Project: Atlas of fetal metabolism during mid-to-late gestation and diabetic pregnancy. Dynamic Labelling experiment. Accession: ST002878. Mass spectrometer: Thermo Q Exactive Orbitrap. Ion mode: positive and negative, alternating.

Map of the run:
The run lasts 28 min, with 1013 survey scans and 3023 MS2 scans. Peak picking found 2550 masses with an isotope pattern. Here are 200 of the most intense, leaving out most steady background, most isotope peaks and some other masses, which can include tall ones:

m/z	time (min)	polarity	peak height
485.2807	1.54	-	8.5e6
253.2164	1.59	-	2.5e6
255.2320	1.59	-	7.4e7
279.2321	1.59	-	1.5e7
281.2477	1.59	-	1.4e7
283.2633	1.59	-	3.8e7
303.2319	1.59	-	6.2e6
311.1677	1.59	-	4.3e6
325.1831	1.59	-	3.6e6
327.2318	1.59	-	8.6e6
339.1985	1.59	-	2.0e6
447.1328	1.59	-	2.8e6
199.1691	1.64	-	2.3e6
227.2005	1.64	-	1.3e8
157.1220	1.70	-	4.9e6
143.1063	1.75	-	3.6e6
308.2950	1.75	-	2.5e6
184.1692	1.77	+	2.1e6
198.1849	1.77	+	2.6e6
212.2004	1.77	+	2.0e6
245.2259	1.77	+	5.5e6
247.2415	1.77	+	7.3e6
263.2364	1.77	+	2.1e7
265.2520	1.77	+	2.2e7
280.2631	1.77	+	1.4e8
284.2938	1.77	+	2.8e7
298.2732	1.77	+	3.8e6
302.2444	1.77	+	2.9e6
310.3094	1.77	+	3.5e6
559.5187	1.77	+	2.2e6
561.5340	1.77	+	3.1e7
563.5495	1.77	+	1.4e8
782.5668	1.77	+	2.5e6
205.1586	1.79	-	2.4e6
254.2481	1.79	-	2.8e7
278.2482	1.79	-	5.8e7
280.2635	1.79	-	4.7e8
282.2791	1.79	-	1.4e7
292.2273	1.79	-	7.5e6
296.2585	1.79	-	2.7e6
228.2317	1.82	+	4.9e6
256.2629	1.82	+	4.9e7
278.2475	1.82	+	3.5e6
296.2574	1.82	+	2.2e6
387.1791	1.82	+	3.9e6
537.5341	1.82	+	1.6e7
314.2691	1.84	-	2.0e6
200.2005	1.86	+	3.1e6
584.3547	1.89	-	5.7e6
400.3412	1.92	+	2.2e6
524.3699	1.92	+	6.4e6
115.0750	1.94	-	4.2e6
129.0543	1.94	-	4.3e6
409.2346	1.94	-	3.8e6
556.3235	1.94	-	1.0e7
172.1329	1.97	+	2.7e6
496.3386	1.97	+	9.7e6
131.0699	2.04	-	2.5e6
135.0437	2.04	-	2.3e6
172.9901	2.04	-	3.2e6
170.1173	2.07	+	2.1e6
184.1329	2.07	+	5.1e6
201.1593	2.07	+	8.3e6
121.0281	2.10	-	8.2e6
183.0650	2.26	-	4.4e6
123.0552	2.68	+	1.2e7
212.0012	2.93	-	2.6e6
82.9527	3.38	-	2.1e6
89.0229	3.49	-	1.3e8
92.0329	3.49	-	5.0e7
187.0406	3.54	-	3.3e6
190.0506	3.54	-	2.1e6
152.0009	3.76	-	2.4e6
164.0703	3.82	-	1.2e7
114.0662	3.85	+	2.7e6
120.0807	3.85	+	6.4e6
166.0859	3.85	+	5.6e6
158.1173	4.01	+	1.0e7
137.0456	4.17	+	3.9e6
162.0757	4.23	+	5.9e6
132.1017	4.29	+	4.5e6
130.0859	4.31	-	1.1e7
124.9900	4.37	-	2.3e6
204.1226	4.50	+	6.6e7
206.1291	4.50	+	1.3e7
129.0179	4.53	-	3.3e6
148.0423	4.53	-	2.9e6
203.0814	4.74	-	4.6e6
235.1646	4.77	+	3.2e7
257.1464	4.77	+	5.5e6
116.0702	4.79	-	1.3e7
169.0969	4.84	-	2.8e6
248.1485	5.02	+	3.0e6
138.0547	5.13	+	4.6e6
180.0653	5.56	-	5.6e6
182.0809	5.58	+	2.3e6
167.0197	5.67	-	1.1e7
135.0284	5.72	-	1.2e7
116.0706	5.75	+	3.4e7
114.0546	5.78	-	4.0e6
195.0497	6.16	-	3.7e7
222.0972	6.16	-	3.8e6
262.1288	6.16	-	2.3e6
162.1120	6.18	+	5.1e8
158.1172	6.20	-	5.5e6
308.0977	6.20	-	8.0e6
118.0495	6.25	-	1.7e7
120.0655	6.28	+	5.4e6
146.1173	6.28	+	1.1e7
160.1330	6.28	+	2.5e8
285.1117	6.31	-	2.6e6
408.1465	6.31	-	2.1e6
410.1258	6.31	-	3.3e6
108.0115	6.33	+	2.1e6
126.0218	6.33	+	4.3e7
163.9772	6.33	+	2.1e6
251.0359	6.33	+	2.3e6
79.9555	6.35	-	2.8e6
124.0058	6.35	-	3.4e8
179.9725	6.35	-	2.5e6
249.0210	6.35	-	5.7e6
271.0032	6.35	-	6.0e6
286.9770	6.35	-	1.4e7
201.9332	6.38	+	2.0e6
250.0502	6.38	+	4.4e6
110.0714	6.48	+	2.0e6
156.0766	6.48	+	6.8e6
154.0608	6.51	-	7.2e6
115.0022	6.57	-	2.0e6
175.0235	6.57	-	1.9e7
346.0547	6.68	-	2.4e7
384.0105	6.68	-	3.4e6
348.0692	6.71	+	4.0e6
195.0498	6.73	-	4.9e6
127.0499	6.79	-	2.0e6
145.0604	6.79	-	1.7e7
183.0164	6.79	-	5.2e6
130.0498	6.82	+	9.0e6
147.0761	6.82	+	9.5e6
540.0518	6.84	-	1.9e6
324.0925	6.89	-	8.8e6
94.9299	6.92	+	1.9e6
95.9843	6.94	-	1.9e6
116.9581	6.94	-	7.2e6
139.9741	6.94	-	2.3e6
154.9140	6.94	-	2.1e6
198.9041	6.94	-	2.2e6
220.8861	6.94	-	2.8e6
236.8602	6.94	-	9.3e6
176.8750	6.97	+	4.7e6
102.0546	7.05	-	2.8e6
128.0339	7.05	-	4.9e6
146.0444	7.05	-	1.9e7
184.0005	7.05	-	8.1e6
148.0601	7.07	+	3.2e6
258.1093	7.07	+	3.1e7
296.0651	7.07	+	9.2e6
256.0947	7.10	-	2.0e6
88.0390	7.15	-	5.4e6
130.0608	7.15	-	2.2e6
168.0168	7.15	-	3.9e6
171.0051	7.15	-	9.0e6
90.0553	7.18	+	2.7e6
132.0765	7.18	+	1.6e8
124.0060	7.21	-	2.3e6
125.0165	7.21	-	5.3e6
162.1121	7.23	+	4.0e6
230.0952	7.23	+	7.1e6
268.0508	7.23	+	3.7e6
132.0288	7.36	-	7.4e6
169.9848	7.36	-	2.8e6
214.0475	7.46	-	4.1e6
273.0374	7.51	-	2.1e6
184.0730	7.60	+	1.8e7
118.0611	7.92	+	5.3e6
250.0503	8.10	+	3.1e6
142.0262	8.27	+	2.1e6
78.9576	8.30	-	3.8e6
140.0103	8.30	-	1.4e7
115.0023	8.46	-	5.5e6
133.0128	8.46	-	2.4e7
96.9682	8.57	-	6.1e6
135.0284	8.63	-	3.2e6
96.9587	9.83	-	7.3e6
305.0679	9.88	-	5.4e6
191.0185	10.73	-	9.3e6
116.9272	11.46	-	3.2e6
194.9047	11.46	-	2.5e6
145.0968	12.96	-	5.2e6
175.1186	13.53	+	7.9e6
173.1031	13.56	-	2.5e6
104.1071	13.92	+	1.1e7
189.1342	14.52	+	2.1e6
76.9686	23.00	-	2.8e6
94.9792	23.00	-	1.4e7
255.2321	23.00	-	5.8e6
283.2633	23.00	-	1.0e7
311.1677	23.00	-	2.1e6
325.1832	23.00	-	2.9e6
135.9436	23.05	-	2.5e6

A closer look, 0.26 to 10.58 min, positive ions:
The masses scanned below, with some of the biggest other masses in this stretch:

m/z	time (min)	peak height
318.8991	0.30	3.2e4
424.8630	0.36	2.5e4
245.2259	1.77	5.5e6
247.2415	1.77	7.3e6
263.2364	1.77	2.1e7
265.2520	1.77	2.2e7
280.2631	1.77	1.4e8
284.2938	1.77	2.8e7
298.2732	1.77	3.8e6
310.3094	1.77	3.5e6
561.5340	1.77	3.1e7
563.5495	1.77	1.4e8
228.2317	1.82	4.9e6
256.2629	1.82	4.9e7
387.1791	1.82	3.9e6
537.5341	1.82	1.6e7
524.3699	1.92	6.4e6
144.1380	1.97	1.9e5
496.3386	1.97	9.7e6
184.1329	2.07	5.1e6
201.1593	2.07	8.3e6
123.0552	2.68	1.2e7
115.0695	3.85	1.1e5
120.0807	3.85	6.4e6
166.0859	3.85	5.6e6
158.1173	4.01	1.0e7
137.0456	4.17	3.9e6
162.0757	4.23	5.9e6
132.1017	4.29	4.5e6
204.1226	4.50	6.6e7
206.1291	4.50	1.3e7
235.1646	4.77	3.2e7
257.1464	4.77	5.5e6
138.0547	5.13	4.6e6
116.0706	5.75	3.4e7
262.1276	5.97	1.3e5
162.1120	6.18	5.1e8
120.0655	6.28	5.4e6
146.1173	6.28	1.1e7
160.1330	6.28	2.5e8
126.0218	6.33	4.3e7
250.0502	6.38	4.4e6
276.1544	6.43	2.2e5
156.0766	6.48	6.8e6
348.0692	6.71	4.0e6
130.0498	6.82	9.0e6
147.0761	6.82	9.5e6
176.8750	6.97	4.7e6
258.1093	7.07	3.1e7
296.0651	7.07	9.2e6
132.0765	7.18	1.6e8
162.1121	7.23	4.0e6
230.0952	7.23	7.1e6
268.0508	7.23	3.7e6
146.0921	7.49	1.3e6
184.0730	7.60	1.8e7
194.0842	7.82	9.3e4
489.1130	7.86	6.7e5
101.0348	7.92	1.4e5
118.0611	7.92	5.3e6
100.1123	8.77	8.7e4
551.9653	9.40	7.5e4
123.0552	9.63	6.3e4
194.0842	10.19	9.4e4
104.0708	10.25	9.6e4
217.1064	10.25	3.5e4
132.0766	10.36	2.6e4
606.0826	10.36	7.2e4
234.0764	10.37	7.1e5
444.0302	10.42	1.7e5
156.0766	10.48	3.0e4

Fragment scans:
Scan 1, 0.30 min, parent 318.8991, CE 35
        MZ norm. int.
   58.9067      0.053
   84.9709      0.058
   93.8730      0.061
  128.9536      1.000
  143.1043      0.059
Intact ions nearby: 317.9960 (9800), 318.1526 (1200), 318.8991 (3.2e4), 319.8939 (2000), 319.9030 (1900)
Likely inorganic or metal-containing ion.

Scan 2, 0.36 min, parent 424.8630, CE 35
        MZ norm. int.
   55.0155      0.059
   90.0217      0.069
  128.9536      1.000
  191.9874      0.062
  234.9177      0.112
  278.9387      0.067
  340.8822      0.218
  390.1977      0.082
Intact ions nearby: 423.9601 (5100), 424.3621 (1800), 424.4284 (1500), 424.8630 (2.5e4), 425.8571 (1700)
Likely inorganic or metal-containing ion.

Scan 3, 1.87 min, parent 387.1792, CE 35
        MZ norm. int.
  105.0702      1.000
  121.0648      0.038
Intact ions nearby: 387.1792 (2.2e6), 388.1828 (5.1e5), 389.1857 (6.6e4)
Composition C22H27O6+; not identified further.
Peaks:
105.0702: C8H9+

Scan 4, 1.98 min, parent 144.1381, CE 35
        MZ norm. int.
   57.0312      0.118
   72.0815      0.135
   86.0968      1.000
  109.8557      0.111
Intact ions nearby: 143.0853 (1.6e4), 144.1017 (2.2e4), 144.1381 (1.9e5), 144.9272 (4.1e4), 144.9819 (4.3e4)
Composition C8H18NO+; not identified further.
Peaks:
72.0815: C4H10N+ loss of C4H8O
86.0968: C5H12N+ loss of C3H6O
Chance of each structure for C8H17NO [M+H]+:
4-(propylamino)pentan-2-one, CCCNC(C)CC(C)=O (8%)
4-(diethylamino)butan-2-one, CCN(CC)CCC(C)=O (4%)
none of these (88%)

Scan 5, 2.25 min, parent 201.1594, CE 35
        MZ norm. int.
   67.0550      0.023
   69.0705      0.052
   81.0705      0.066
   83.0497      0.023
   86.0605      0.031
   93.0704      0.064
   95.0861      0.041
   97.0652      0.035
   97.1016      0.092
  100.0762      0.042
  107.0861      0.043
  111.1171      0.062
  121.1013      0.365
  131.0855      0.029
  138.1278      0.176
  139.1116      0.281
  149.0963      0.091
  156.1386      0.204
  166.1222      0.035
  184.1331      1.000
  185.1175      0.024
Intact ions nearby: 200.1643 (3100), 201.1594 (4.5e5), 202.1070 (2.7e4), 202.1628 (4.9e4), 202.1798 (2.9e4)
[M+H]+ of C10H20N2O2; best candidate, uncertain: decanediamide, NC(=O)CCCCCCCCC(N)=O.
Peaks:
69.0705: C5H9+ loss of C5H12N2O2
81.0705: C6H9+ loss of C4H12N2O2
93.0704: C7H9+
95.0861: C7H11+ loss of C3H10N2O2
97.1016: C7H13+ loss of C3H8N2O2
100.0762: C5H10NO+ loss of C5H11NO
107.0861: C8H11+
111.1171: C8H15+ loss of C2H6N2O2
121.1013: C9H13+
138.1278: C9H16N+ loss of CH5NO2
139.1116: C9H15O+ loss of CH6N2O
156.1386: C9H18NO+ loss of CH3NO
184.1331: C10H18NO2+ loss of NH3
Chance of each structure for C10H20N2O2 [M+H]+:
decanediamide, NC(=O)CCCCCCCCC(N)=O (63%)
2-methylnonanediamide, CC(CCCCCCC(N)=O)C(N)=O (3%)
none of these (34%)

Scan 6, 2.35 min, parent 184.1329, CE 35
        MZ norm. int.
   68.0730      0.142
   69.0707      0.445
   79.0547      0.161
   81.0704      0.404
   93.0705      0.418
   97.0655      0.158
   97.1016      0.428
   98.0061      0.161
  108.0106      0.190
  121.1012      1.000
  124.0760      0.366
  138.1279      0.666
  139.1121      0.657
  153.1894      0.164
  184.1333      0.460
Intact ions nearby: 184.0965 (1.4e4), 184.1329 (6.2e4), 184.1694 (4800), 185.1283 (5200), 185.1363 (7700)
Comes out with scan 5, and the two masses fit one molecule, C10H20N2O2, as [M+H]+ there and [M+H-NH3]+ here. So this ion is probably C10H18NO2+.
Peaks:
69.0707: C5H9+ loss of C5H9NO2
79.0547: C6H7+ loss of C4H11NO2
81.0704: C6H9+ loss of C4H9NO2
93.0705: C7H9+ loss of C3H9NO2
97.0655: C6H9O+ loss of C4H9NO
97.1016: C7H13+ loss of C3H5NO2
121.1012: C9H13+ loss of CH5NO2
124.0760: C7H10NO+ loss of C3H8O
138.1279: C9H16N+ loss of CH2O2
139.1121: C9H15O+ loss of CH3NO
184.1333: C10H18NO2+ (precursor)

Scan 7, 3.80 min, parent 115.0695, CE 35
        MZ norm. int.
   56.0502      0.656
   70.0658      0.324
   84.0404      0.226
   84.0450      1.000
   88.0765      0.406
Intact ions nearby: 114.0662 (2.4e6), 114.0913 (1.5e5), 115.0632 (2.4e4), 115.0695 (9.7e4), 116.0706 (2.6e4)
Ion formula probably C4H8N3O+. The selected precursor is its M+1 isotope peak.

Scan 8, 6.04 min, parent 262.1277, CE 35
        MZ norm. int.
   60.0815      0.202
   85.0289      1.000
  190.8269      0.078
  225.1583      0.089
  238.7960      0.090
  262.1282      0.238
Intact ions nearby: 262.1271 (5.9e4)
Fragments are those of a acylcarnitine. Mass fits CAR 4:1;O2, C11H19NO6, as [M+H]+.
Peaks:
60.0815: C3H10N+
85.0289: C4H5O2+ loss of C7H15NO4
262.1282: C11H20NO6+ (precursor)

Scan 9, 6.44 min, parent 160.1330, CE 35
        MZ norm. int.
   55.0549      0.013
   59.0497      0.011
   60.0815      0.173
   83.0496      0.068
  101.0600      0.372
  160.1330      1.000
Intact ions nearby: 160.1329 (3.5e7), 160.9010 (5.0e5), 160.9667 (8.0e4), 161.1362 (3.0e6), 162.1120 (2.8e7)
Composition C8H18NO2+; not identified further.
Peaks:
60.0815: C3H10N+ loss of C5H8O2
83.0496: C5H7O+
101.0600: C5H9O2+ loss of C3H9N
160.1330: C8H18NO2+ (precursor)

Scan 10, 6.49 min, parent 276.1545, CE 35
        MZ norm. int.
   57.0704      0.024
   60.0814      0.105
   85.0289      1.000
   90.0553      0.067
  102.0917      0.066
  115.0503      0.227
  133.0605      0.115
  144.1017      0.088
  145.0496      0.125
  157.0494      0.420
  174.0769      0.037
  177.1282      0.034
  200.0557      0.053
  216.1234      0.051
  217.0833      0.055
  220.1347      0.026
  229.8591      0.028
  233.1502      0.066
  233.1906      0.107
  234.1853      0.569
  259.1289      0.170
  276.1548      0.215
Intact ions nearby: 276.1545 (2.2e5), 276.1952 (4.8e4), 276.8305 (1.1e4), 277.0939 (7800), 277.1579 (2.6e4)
Composition C11H22N3O5+; not identified further.
Peaks:
60.0814: C3H10N+
85.0289: C4H5O2+ loss of C7H17N3O3
90.0553: C3H8NO2+ loss of C8H14N2O3
102.0917: C5H12NO+ loss of C6H10N2O4
115.0503: C4H7N2O2+ loss of C7H15NO3
133.0605: C4H9N2O3+ loss of C7H13NO2
144.1017: C7H14NO2+ loss of C4H8N2O3
145.0496: C6H9O4+ loss of C5H13N3O
157.0494: C7H9O4+ loss of C4H13N3O
216.1234: C10H18NO4+ loss of CH4N2O
233.1502: C10H21N2O4+ loss of HNCO
259.1289: C11H19N2O5+ loss of NH3
276.1548: C11H22N3O5+ (precursor)

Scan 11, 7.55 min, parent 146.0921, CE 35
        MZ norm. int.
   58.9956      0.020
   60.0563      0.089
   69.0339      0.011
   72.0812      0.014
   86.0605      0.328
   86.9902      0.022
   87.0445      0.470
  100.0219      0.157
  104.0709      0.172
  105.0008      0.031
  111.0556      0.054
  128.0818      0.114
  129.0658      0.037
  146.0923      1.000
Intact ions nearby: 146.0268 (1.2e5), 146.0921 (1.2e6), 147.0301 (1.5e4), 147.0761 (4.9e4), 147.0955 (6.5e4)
Ion C5H12N3O2+, likely [M+H]+ of C5H11N3O2; structure open.
Peaks:
86.0605: C4H8NO+ loss of CH4N2O
87.0445: C4H7O2+ loss of CH5N3
104.0709: C4H10NO2+ loss of CH2N2
111.0556: C5H7N2O+ loss of H2O + NH3
128.0818: C5H10N3O+ loss of H2O
129.0658: C5H9N2O2+ loss of NH3
146.0923: C5H12N3O2+ (precursor)

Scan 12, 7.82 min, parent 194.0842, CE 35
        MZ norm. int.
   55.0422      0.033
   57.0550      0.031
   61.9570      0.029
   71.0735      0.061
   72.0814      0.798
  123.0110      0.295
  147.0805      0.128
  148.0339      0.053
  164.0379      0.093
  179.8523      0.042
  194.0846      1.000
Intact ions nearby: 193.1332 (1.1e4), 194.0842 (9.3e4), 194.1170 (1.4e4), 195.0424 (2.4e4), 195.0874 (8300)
Ion formula probably C7H16NO3S+.
Peaks:
72.0814: C4H10N+ loss of C3H6O3S
123.0110: C3H7O3S+ loss of C4H9N
164.0379: C5H10NO3S+ loss of C2H6
194.0846: C7H16NO3S+ (precursor)

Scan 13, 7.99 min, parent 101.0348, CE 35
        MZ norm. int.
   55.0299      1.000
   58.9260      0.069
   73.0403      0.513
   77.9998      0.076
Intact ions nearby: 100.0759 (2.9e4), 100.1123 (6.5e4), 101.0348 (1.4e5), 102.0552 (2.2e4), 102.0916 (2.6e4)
Ion formula probably C3H5N2O2+. Another ion of the same compound would help confirm this.
Peaks:
55.0299: C2H3N2+ loss of CH2O2
73.0403: C2H5N2O+ loss of CO

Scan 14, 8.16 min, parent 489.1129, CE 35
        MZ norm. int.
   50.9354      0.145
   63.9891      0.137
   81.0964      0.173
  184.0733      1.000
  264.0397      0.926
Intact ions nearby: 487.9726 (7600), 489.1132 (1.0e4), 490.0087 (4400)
Composition C14H27N4O11P2+; not identified further.
Peaks:
184.0733: C5H15NO4P+

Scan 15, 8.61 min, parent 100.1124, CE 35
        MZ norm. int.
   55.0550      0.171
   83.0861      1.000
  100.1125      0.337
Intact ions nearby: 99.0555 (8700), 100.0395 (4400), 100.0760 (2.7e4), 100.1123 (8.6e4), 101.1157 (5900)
Composition C6H14N+; not identified further.
Peaks:
55.0550: C4H7+ loss of C2H7N
83.0861: C6H11+ loss of NH3
100.1125: C6H14N+ (precursor)

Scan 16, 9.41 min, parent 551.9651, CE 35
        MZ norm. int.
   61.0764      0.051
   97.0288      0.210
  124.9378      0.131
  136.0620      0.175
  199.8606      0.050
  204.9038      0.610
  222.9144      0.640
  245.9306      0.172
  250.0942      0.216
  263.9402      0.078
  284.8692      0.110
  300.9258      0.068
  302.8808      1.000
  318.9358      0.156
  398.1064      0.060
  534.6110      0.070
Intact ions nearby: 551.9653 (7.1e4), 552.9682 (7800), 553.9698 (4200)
Likely inorganic or metal-containing ion.

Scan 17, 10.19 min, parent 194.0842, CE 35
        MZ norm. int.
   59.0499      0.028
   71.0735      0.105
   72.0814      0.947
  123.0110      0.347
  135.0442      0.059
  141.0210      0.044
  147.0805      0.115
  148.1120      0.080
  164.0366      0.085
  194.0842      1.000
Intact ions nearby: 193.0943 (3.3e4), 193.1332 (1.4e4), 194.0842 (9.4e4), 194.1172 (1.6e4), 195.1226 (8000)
Ion formula probably C7H16NO3S+.
Peaks:
72.0814: C4H10N+ loss of C3H6O3S
123.0110: C3H7O3S+ loss of C4H9N
194.0842: C7H16NO3S+ (precursor)

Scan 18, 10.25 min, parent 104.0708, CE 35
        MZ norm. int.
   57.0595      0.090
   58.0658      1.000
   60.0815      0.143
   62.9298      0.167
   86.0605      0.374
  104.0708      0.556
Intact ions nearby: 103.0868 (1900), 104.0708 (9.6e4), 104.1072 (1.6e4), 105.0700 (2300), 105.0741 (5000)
Ion C4H10NO2+, likely [M+H]+ of C4H9NO2; structure open.
Peaks:
58.0658: C3H8N+ loss of CH2O2
60.0815: C3H10N+ loss of CO2
86.0605: C4H8NO+ loss of H2O
104.0708: C4H10NO2+ (precursor)
Chance of each structure for C4H9NO2 [M+H]+:
2-(hydroxyamino)butanal, CCC(C=O)NO (6%)
2-(hydroxymethylamino)propanal, CC(C=O)NCO (4%)
N-Methyl-alanine, CNC(C)C(=O)O (3%)
none of these (87%)

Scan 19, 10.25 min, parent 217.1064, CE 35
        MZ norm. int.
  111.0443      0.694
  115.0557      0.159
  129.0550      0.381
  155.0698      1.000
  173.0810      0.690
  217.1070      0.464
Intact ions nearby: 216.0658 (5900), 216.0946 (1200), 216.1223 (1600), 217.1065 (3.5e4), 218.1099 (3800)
[M+H]+ of C10H16O5; best candidate, uncertain: Lactone G (AA-DEG), O=C1CCCCC(=O)OCCOCCO1. A better scan would help confirm this.
Peaks:
111.0443: C6H7O2+ loss of C4H10O3
129.0550: C6H9O3+ loss of C4H8O2
155.0698: C8H11O3+ loss of C2H6O2
173.0810: C8H13O4+ loss of C2H4O
217.1070: C10H17O5+ (precursor)
Chance of each structure for C10H16O5 [M+H]+:
Lactone G (AA-DEG), O=C1CCCCC(=O)OCCOCCO1 (58%)
none of these (42%)

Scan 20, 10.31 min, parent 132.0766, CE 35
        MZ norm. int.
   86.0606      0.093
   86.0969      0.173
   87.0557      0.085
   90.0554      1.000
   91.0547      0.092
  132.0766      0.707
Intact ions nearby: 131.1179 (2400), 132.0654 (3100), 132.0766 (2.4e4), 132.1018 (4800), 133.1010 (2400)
[M+H]+ of C4H9N3O2, probably Creatine, CN(CC(=O)O)C(=N)N.
Peaks:
87.0557: C3H7N2O+ loss of CH3NO
90.0554: C3H8NO2+ loss of CH2N2
132.0766: C4H10N3O2+ (precursor)
Chance of each structure for C4H9N3O2 [M+H]+:
Creatine, CN(CC(=O)O)C(=N)N (89%)
none of these (11%)

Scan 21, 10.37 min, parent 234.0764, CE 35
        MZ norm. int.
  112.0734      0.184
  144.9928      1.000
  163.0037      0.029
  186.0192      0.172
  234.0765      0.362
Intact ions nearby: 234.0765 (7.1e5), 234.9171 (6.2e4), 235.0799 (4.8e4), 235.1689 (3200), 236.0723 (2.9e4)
[M+Na]+ of C7H17NO4S; best candidate, uncertain: C[N+](C)(CCO)CCCS(=O)(=O)[O-].
Peaks:
112.0734: C4H11NNaO+ loss of C3H6O3S
144.9928: C3H6NaO3S+ loss of C4H11NO
234.0765: C7H17NNaO4S+ (precursor)
Chance of each structure for C7H17NO4S [M+Na]+:
C[N+](C)(CCO)CCCS(=O)(=O)[O-] (53%)
none of these (47%)

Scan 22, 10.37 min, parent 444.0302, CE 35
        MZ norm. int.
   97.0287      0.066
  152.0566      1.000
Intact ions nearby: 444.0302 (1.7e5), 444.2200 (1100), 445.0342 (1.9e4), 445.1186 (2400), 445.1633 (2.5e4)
[M+H]+ of C10H15N5O11P2, probably Guanosine diphosphate, Nc1nc(=O)c2ncn(C3OC(COP(=O)(O)OP(=O)(O)O)C(O)C3O)c2[nH]1. Likely class: Purine nucleotides.
Peaks:
97.0287: C5H5O2+
152.0566: C5H6N5O+ protonated guanine
Chance of each structure for C10H15N5O11P2 [M+H]+:
Guanosine diphosphate, Nc1nc(=O)c2ncn(C3OC(COP(=O)(O)OP(=O)(O)O)C(O)C3O)c2[nH]1 (74%)
none of these (26%)

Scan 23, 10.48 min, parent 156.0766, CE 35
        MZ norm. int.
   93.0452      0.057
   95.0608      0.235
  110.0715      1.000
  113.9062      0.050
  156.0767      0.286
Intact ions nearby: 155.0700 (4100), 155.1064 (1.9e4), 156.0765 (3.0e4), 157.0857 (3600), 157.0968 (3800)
Ion C6H10N3O2+, likely [M+H]+ of C6H9N3O2; structure open.
Peaks:
93.0452: C5H5N2+ loss of CH5NO2
95.0608: C5H7N2+ loss of CH3NO2
110.0715: C5H8N3+ loss of CH2O2
156.0767: C6H10N3O2+ (precursor)
Chance of each structure for C6H9N3O2 [M+H]+:
histidine, NC(Cc1c[nH]cn1)C(=O)O (38%)
3-Imidazolyl-alanine, NC(Cc1ncc[nH]1)C(=O)O (5%)
none of these (57%)

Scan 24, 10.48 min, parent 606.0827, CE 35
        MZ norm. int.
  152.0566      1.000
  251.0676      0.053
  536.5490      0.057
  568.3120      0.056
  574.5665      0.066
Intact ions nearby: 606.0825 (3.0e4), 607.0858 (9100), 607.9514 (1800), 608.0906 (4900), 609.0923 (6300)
Guanosine diphosphate mannose, Nc1nc2c(ncn2C2OC(COP(=O)(O)OP(=O)(O)OC3OC(CO)C(O)C(O)C3O)C(O)C2O)c(=O)[nH]1 or a close isomer (C16H25N5O16P2, [M+H]+). Likely class: Purine nucleotides.
Peaks:
152.0566: C5H6N5O+
Chance of each structure for C16H25N5O16P2 [M+H]+:
Guanosine diphosphate mannose, Nc1nc2c(ncn2C2OC(COP(=O)(O)OP(=O)(O)OC3OC(CO)C(O)C(O)C3O)C(O)C2O)c(=O)[nH]1 (44%)
Nc1nc2c(ncn2C2OC(COP(=O)(OC(CO)C(O)C(O)C(O)C=O)OP(=O)(O)O)C(O)C2O)c(=O)[nH]1 (12%)
Nc1nc2c(ncn2C2OC(C(OP(=O)(O)OP(=O)(O)O)C3OC(CO)C(O)C(O)C3O)C(O)C2O)c(=O)[nH]1 (6%)
Nc1nc2c(ncn2C2OC(COP(=O)(O)OP(=O)(O)OC3(CO)OC(CO)C(O)C3O)C(O)C2O)c(=O)[nH]1 (3%)
Nc1nc2c(ncn2C2OC(COP(=O)(OP(=O)(O)O)C3(CO)OC(O)C(O)C(O)C3O)C(O)C2O)c(=O)[nH]1 (3%)
none of these (32%)

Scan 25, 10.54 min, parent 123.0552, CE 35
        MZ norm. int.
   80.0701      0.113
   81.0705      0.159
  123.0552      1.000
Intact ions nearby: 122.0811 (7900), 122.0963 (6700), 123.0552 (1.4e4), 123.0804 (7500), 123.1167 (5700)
Composition C6H7N2O+; not identified further. A better scan would help confirm this. The spectrum may be mixed.

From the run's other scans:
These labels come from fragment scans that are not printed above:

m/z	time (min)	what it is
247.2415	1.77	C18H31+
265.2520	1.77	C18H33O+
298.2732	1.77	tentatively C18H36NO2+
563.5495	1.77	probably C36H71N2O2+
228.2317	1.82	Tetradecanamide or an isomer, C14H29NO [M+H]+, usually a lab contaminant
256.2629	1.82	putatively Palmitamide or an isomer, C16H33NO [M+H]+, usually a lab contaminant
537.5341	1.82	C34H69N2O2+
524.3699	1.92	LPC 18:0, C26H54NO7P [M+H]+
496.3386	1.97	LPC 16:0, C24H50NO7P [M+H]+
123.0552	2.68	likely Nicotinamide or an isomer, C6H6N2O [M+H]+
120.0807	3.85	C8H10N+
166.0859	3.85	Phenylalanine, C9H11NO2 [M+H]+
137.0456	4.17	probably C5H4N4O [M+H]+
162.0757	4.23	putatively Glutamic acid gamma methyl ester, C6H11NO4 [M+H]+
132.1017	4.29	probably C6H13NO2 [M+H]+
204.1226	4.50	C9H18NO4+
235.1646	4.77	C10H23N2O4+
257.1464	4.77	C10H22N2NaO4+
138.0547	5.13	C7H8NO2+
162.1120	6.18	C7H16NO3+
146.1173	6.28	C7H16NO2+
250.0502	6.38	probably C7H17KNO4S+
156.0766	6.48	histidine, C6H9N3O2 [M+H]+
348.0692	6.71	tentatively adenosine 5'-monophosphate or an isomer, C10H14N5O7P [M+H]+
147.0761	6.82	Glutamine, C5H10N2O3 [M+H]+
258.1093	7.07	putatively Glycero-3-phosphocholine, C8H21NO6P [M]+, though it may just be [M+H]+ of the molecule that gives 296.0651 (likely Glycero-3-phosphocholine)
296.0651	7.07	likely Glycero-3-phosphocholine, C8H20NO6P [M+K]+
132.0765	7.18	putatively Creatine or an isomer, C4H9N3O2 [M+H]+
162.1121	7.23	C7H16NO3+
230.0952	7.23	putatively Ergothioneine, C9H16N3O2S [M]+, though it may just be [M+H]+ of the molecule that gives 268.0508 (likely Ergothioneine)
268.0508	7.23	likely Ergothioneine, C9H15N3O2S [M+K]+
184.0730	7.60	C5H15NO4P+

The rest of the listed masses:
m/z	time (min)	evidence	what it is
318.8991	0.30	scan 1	probably an inorganic or metal-containing ion
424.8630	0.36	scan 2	probably an inorganic or metal-containing ion
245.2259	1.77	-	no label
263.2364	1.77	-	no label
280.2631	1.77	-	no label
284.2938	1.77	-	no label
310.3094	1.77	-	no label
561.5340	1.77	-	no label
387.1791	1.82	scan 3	C22H27O6+
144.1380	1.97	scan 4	C8H18NO+
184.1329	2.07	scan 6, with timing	probably [M+H-NH3]+ of the molecule that gives 201.1593 (tentatively decanediamide)
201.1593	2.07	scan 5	tentatively decanediamide, C10H20N2O2 [M+H]+
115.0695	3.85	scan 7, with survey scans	probably an isotope peak of 114.0662
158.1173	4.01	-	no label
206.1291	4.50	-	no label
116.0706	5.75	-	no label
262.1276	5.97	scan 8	CAR 4:1;O2, C11H19NO6 [M+H]+
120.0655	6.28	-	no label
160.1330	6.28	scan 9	C8H18NO2+
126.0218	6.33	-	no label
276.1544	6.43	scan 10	C11H22N3O5+
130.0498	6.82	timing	probably [M+H-NH3]+ of the molecule that gives 147.0761 (Glutamine)
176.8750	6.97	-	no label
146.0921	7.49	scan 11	probably C5H11N3O2 [M+H]+
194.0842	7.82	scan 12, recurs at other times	tentatively C7H16NO3S+ (perhaps background, or a peak's tail)
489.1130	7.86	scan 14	C14H27N4O11P2+
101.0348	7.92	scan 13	tentatively C3H5N2O2+
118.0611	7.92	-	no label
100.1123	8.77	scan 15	C6H14N+
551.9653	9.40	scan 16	probably an inorganic or metal-containing ion
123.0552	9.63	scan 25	probably C6H7N2O+ (the spectrum may be mixed)
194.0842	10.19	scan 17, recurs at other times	tentatively C7H16NO3S+ (perhaps background, or a peak's tail)
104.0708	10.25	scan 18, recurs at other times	probably C4H9NO2 [M+H]+ (perhaps background, or a peak's tail)
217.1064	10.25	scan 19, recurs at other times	tentatively Lactone G (AA-DEG), C10H16O5 [M+H]+, usually a lab contaminant (perhaps background, or a peak's tail)
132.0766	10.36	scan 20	likely Creatine, C4H9N3O2 [M+H]+
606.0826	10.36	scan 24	Guanosine diphosphate mannose or an isomer, C16H25N5O16P2 [M+H]+
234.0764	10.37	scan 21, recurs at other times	tentatively C[N+](C)(CCO)CCCS(=O)(=O)[O-], C7H17NO4S [M+Na]+, usually a lab contaminant (perhaps background, or a peak's tail)
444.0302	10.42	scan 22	likely Guanosine diphosphate, C10H15N5O11P2 [M+H]+
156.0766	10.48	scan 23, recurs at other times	probably C6H9N3O2 [M+H]+ (perhaps background, or a peak's tail)

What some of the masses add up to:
- At 2.07 min, 2 masses probably come from one molecule, tentatively decanediamide (C10H20N2O2): 201.1593 [M+H]+ and 184.1329 [M+H-NH3]+.
- At 6.82 min, 2 masses probably come from one molecule, Glutamine (C5H10N2O3): 147.0761 [M+H]+ and 130.0498 [M+H-NH3]+.